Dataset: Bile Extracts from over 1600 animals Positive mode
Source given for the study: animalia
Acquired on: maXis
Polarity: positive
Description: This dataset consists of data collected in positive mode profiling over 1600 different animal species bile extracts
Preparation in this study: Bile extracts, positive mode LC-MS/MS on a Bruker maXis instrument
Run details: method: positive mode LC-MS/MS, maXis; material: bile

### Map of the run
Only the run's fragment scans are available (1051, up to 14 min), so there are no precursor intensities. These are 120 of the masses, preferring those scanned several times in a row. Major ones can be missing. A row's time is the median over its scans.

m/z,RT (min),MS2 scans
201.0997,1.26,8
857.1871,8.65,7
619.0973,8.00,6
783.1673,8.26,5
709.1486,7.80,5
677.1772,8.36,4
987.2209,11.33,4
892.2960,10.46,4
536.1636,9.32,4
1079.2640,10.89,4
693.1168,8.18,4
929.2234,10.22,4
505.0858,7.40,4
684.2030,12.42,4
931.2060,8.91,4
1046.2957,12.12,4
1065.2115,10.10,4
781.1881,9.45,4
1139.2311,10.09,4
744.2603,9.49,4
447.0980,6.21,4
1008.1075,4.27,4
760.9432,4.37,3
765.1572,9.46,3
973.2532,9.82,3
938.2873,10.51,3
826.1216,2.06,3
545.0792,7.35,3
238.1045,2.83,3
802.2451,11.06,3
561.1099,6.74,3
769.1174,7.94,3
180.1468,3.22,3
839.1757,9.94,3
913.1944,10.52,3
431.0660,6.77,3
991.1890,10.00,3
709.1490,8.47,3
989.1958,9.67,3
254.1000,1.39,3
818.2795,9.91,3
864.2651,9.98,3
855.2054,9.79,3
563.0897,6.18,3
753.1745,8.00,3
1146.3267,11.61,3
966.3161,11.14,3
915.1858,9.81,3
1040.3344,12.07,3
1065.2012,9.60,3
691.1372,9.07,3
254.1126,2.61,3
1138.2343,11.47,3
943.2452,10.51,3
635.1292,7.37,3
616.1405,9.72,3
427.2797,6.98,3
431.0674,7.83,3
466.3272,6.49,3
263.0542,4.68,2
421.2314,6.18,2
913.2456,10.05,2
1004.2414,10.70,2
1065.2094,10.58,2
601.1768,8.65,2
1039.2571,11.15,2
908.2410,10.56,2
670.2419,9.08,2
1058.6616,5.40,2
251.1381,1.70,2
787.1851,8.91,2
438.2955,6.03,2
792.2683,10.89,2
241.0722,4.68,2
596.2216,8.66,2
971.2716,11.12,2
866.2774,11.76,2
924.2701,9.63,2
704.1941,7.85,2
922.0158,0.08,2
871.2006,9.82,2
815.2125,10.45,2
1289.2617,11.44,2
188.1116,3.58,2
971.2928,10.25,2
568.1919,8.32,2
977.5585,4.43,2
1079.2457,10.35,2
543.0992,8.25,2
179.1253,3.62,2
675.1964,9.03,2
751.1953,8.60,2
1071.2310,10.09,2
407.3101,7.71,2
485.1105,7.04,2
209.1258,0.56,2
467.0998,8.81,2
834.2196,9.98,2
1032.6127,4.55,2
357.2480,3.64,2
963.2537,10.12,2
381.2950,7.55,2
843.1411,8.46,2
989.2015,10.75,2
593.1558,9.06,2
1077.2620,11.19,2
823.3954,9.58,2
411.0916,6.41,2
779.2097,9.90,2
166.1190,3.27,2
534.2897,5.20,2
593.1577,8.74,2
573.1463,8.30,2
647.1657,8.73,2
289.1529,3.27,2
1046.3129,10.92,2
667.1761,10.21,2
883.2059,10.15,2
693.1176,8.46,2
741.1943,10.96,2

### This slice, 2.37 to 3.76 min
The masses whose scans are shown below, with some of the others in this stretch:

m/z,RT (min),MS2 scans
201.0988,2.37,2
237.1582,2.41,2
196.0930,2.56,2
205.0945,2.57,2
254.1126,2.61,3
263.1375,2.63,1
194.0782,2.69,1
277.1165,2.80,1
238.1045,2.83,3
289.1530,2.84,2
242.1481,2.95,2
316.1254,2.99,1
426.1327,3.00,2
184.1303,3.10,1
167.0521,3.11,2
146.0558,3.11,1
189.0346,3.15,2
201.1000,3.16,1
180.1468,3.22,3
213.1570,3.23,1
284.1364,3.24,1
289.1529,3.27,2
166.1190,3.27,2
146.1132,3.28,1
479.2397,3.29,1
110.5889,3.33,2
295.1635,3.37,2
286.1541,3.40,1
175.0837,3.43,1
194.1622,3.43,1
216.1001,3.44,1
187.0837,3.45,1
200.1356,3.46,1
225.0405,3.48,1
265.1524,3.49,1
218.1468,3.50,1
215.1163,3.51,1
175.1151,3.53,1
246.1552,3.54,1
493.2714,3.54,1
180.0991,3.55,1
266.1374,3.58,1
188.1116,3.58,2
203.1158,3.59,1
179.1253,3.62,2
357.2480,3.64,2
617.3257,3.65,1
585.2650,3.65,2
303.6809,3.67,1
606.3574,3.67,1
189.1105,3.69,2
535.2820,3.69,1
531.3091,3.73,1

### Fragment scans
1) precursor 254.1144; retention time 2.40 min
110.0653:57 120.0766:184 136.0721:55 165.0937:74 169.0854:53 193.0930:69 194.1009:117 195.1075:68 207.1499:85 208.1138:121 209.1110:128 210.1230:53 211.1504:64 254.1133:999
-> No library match. No formula scored well. Losses from the precursor: CO2 to 210.1230.

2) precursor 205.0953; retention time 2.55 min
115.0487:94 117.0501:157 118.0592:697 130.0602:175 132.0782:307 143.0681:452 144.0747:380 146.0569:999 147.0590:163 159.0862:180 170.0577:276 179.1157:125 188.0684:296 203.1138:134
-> Best ion formula, uncertain: C11H13N2O2+. A better scan would help confirm this. Some main peaks are unassigned, so the spectrum may be mixed.

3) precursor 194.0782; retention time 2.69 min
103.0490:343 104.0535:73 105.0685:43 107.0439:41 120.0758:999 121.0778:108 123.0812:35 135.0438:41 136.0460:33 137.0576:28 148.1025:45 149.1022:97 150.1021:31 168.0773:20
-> Best ion formula, uncertain: C8H13NNaO3+.

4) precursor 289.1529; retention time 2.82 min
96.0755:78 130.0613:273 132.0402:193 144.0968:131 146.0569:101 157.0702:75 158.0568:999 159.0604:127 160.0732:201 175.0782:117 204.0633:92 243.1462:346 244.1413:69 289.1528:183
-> Best ion formula, uncertain: C16H21N2O3+. A better scan would help confirm this. Some main peaks are unassigned, so the spectrum may be mixed.

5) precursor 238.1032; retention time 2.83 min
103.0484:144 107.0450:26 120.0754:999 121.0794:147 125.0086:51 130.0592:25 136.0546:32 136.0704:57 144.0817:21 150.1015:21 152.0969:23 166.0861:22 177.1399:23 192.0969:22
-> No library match. Tentative formulas, best first: C7H16N3O6+, score 0.43. Fragments with one fitting formula: 103.0484 C3H7N2O2+.

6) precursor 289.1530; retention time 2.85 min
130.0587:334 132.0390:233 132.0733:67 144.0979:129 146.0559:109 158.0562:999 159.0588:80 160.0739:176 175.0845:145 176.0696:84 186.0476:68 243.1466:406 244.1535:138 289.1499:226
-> Best ion formula, uncertain: C16H21N2O3+. A better scan would help confirm this. Some main peaks are unassigned, so the spectrum may be mixed.

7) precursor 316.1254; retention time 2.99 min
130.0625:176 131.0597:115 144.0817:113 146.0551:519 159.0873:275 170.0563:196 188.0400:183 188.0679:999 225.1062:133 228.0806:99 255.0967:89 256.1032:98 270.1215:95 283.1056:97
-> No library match. No formula scored well.

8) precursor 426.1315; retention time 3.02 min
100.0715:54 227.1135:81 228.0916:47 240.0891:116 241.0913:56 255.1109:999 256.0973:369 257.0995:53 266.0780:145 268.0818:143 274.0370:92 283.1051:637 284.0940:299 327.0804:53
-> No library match. Tentative formulas, best first: C18H24N3O7S+, score 0.63. The first would be C18H23N3O7S as [M+H]+. Under C18H24N3O7S+: peaks explained: 284.0940 C13H18NO4S+, 283.1051 C16H15N2O3+, 274.0370 C10H12NO6S+, 268.0818 C9H18NO6S+, 256.0973 C12H18NO3S+, 255.1109 C15H15N2O2+, 240.0891 C8H18NO5S+.

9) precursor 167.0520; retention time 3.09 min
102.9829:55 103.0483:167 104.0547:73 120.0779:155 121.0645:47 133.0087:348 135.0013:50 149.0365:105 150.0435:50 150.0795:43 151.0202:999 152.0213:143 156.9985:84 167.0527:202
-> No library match. Tentative formulas, best first: C9H11OS+, score 0.15. Fragments with one fitting formula: 103.0483 C3H7N2O2+.

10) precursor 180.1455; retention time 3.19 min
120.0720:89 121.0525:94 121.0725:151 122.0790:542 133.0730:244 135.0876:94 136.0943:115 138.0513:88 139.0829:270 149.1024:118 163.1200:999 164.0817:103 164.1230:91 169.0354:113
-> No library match. No formula scored well. Losses from the precursor: CH5N to 149.1024, C3H9N to 121.0725. Fragments with one fitting formula: 122.0790 C4H12NO3+.

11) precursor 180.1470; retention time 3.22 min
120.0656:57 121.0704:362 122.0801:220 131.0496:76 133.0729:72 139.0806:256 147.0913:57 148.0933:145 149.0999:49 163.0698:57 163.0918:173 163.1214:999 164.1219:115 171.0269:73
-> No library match. No formula scored well. Fragments with one fitting formula: 163.1214 C10H15N2+, 122.0801 C4H12NO3+.

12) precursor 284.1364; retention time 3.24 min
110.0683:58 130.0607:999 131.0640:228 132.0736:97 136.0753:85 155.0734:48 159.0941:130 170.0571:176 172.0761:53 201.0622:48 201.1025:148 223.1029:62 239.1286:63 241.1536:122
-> Tentatively cyclo(L-Trp-L-Pro), O=C1NC(Cc2c[nH]c3ccccc23)C(=O)N2CCCC12 or a related isomer (C16H17N3O2, [M+H]+). A better scan would help confirm this.
Fragment ions:
136.0753: C8H10NO+
130.0607: C4H8N3O2+
Ranked candidates for C16H17N3O2 [M+H]+:
cyclo(L-Trp-L-Pro), O=C1NC(Cc2c[nH]c3ccccc23)C(=O)N2CCCC12 32%
O=C1NC(Cc2cc3ccccc3[nH]2)C(=O)N2CCCC12 3%
not listed 65%

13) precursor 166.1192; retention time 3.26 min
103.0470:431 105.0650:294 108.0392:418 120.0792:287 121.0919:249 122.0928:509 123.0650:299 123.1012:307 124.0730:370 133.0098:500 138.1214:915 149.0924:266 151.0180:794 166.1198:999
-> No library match. No formula scored well. Losses from the precursor: NH3 to 149.0924, C3H6 to 124.0730.

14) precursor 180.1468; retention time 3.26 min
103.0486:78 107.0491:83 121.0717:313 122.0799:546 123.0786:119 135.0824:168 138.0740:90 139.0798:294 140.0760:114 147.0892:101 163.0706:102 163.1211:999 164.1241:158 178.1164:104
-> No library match. No formula scored well. Fragments with one fitting formula: 122.0799 C4H12NO3+.

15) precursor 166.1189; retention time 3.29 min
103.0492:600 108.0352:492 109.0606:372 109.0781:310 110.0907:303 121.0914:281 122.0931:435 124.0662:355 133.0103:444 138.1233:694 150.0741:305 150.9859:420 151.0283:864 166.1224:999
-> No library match. No formula scored well. Losses from the precursor: CO to 138.1233.

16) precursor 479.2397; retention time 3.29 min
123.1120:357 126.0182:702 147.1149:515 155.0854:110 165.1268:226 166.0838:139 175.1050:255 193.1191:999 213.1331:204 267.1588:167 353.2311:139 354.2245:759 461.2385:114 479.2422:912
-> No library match. No formula scored well. Fragments with one fitting formula: 165.1268 C11H17O+, 155.0854 C12H11+, 126.0182 C5H4NO3+.

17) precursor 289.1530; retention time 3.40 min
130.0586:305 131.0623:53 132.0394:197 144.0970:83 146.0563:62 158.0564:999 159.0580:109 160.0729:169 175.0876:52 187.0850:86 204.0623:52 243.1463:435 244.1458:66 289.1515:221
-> Best ion formula, uncertain: C16H21N2O3+. A better scan would help confirm this. Some main peaks are unassigned, so the spectrum may be mixed.

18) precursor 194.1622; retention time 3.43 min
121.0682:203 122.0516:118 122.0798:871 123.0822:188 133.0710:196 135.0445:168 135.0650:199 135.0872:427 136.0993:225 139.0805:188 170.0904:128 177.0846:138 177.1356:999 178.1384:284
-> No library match. Tentative formulas, best first: C9H21N3Na+, score 0.12. Losses from the precursor: NH3 to 177.1356, C3H9N to 135.0872. Fragments with one fitting formula: 122.0798 C4H12NO3+.

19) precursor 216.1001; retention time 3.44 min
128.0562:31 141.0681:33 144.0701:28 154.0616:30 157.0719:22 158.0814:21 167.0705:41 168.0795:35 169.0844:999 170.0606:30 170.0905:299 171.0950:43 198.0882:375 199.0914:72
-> Best ion formula, uncertain: C13H14NO2+. The call may need more than this one scan. Some main peaks are unassigned, so the spectrum may be mixed.

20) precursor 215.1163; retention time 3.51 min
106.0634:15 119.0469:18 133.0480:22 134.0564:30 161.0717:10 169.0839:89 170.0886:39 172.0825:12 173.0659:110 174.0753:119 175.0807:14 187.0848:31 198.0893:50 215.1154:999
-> Best ion formula, uncertain: C13H15N2O+.

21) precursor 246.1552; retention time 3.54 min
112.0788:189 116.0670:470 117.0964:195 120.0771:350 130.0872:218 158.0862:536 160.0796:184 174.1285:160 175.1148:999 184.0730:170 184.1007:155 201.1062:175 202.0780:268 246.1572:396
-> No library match. No formula scored well.

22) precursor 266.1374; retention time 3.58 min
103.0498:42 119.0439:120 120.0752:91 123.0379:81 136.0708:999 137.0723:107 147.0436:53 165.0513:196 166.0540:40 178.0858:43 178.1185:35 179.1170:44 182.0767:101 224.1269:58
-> Best ion formula, uncertain: C14H20NO4+. The call may need more than this one scan.
Fragment ions:
224.1269: C12H18NO3+ (loss of C2H2O)
178.0858: C10H12NO2+ (loss of C4H8O2)
147.0436: C9H7O2+

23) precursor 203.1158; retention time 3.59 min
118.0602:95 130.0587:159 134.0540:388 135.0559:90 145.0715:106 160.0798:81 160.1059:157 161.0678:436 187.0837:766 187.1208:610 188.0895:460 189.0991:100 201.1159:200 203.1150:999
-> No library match. No formula scored well. Losses from the precursor: C3H6 to 161.0678.

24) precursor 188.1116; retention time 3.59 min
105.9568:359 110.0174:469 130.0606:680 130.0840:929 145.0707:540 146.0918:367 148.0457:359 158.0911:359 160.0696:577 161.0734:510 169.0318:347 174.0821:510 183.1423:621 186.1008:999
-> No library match. No formula scored well.

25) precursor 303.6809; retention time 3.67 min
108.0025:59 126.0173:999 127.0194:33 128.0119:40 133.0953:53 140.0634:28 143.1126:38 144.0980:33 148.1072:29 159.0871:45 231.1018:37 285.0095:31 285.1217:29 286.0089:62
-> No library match. No formula scored well.

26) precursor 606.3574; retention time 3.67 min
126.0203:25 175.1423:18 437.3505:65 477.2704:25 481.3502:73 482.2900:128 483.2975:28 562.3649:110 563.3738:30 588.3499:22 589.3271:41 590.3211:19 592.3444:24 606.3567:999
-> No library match. No formula scored well. Losses from the precursor: NH3 to 589.3271, CO2 to 562.3649.

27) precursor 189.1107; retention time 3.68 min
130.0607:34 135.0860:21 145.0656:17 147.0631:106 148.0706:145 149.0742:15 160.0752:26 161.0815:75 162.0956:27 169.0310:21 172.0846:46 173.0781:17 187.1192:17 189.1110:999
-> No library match. No formula scored well. Losses from the precursor: NH3 to 172.0846, C3H6 to 147.0631.

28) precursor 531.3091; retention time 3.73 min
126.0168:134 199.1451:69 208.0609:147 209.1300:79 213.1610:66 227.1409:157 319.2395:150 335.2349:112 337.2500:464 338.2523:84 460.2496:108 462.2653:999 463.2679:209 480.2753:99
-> The ion is C26H47N2O7S+. Another ion of the same compound would help confirm this.
Fragment ions:
460.2496: C26H38NO4S+
227.1409: C16H19O+
213.1610: C16H21+
208.0609: C7H14NO4S+
199.1451: C15H19+
126.0168: C5H4NO3+

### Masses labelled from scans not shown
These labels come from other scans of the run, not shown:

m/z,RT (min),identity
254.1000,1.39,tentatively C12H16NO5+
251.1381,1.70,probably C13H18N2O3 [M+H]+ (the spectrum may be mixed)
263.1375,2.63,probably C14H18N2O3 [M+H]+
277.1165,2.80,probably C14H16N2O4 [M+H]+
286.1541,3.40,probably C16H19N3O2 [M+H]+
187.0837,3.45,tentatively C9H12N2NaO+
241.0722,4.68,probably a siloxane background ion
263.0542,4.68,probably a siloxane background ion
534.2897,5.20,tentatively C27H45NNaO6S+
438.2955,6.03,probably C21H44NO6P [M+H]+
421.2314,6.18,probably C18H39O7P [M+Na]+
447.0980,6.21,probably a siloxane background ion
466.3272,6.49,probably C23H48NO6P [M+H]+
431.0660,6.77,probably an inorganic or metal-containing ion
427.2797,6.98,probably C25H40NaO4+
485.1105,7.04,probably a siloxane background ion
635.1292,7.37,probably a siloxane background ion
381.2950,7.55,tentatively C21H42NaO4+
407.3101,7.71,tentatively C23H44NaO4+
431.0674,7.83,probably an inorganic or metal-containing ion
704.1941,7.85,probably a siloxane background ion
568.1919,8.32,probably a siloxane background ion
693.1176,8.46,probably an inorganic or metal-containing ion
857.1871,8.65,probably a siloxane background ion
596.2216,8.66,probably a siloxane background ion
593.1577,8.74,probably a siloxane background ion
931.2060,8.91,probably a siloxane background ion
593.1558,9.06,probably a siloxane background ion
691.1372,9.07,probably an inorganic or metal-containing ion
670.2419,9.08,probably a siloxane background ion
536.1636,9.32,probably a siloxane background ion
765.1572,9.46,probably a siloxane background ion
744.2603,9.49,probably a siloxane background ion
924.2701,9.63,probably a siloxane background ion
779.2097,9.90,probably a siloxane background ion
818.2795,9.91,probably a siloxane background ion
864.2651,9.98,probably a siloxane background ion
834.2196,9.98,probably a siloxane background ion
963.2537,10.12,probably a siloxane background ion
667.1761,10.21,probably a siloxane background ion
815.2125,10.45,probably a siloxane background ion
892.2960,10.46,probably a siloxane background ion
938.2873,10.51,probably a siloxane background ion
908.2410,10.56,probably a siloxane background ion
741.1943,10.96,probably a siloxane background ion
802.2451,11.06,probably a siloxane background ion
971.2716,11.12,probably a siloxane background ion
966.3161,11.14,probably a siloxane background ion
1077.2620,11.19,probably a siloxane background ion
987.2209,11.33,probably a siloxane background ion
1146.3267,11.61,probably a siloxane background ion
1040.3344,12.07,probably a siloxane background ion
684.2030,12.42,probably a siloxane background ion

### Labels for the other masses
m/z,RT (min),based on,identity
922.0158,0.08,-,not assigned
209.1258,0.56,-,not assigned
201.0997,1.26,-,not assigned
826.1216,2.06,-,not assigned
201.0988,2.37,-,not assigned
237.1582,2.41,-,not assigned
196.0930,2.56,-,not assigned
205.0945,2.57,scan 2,tentatively C11H13N2O2+ (the spectrum may be mixed)
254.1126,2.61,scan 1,not assigned
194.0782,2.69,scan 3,tentatively C8H13NNaO3+
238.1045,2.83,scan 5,not assigned
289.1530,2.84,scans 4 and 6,tentatively C16H21N2O3+ (the spectrum may be mixed)
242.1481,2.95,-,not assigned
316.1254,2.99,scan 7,not assigned
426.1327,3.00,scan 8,not assigned
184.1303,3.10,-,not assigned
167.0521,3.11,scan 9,not assigned
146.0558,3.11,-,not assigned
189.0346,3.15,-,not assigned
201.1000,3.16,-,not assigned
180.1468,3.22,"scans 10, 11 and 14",not assigned
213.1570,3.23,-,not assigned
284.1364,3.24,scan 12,"tentatively cyclo(L-Trp-L-Pro) or an isomer, C16H17N3O2 [M+H]+"
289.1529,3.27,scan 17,tentatively C16H21N2O3+ (the spectrum may be mixed)
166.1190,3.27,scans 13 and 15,not assigned
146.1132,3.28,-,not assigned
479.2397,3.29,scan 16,not assigned
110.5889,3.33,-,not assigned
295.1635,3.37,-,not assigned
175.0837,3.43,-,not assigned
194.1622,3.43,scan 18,not assigned
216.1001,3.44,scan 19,tentatively C13H14NO2+ (the spectrum may be mixed)
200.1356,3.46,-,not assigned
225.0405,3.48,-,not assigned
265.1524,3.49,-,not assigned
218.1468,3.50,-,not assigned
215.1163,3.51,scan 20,tentatively C13H15N2O+
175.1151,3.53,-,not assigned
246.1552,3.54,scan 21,not assigned
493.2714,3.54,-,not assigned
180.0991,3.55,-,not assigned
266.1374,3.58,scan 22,tentatively C14H20NO4+
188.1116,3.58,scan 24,not assigned
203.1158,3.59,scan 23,not assigned
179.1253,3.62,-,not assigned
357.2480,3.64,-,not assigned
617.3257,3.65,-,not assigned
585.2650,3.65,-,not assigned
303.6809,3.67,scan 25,not assigned
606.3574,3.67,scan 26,not assigned
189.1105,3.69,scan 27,not assigned
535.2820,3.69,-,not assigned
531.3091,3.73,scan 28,probably C26H47N2O7S+
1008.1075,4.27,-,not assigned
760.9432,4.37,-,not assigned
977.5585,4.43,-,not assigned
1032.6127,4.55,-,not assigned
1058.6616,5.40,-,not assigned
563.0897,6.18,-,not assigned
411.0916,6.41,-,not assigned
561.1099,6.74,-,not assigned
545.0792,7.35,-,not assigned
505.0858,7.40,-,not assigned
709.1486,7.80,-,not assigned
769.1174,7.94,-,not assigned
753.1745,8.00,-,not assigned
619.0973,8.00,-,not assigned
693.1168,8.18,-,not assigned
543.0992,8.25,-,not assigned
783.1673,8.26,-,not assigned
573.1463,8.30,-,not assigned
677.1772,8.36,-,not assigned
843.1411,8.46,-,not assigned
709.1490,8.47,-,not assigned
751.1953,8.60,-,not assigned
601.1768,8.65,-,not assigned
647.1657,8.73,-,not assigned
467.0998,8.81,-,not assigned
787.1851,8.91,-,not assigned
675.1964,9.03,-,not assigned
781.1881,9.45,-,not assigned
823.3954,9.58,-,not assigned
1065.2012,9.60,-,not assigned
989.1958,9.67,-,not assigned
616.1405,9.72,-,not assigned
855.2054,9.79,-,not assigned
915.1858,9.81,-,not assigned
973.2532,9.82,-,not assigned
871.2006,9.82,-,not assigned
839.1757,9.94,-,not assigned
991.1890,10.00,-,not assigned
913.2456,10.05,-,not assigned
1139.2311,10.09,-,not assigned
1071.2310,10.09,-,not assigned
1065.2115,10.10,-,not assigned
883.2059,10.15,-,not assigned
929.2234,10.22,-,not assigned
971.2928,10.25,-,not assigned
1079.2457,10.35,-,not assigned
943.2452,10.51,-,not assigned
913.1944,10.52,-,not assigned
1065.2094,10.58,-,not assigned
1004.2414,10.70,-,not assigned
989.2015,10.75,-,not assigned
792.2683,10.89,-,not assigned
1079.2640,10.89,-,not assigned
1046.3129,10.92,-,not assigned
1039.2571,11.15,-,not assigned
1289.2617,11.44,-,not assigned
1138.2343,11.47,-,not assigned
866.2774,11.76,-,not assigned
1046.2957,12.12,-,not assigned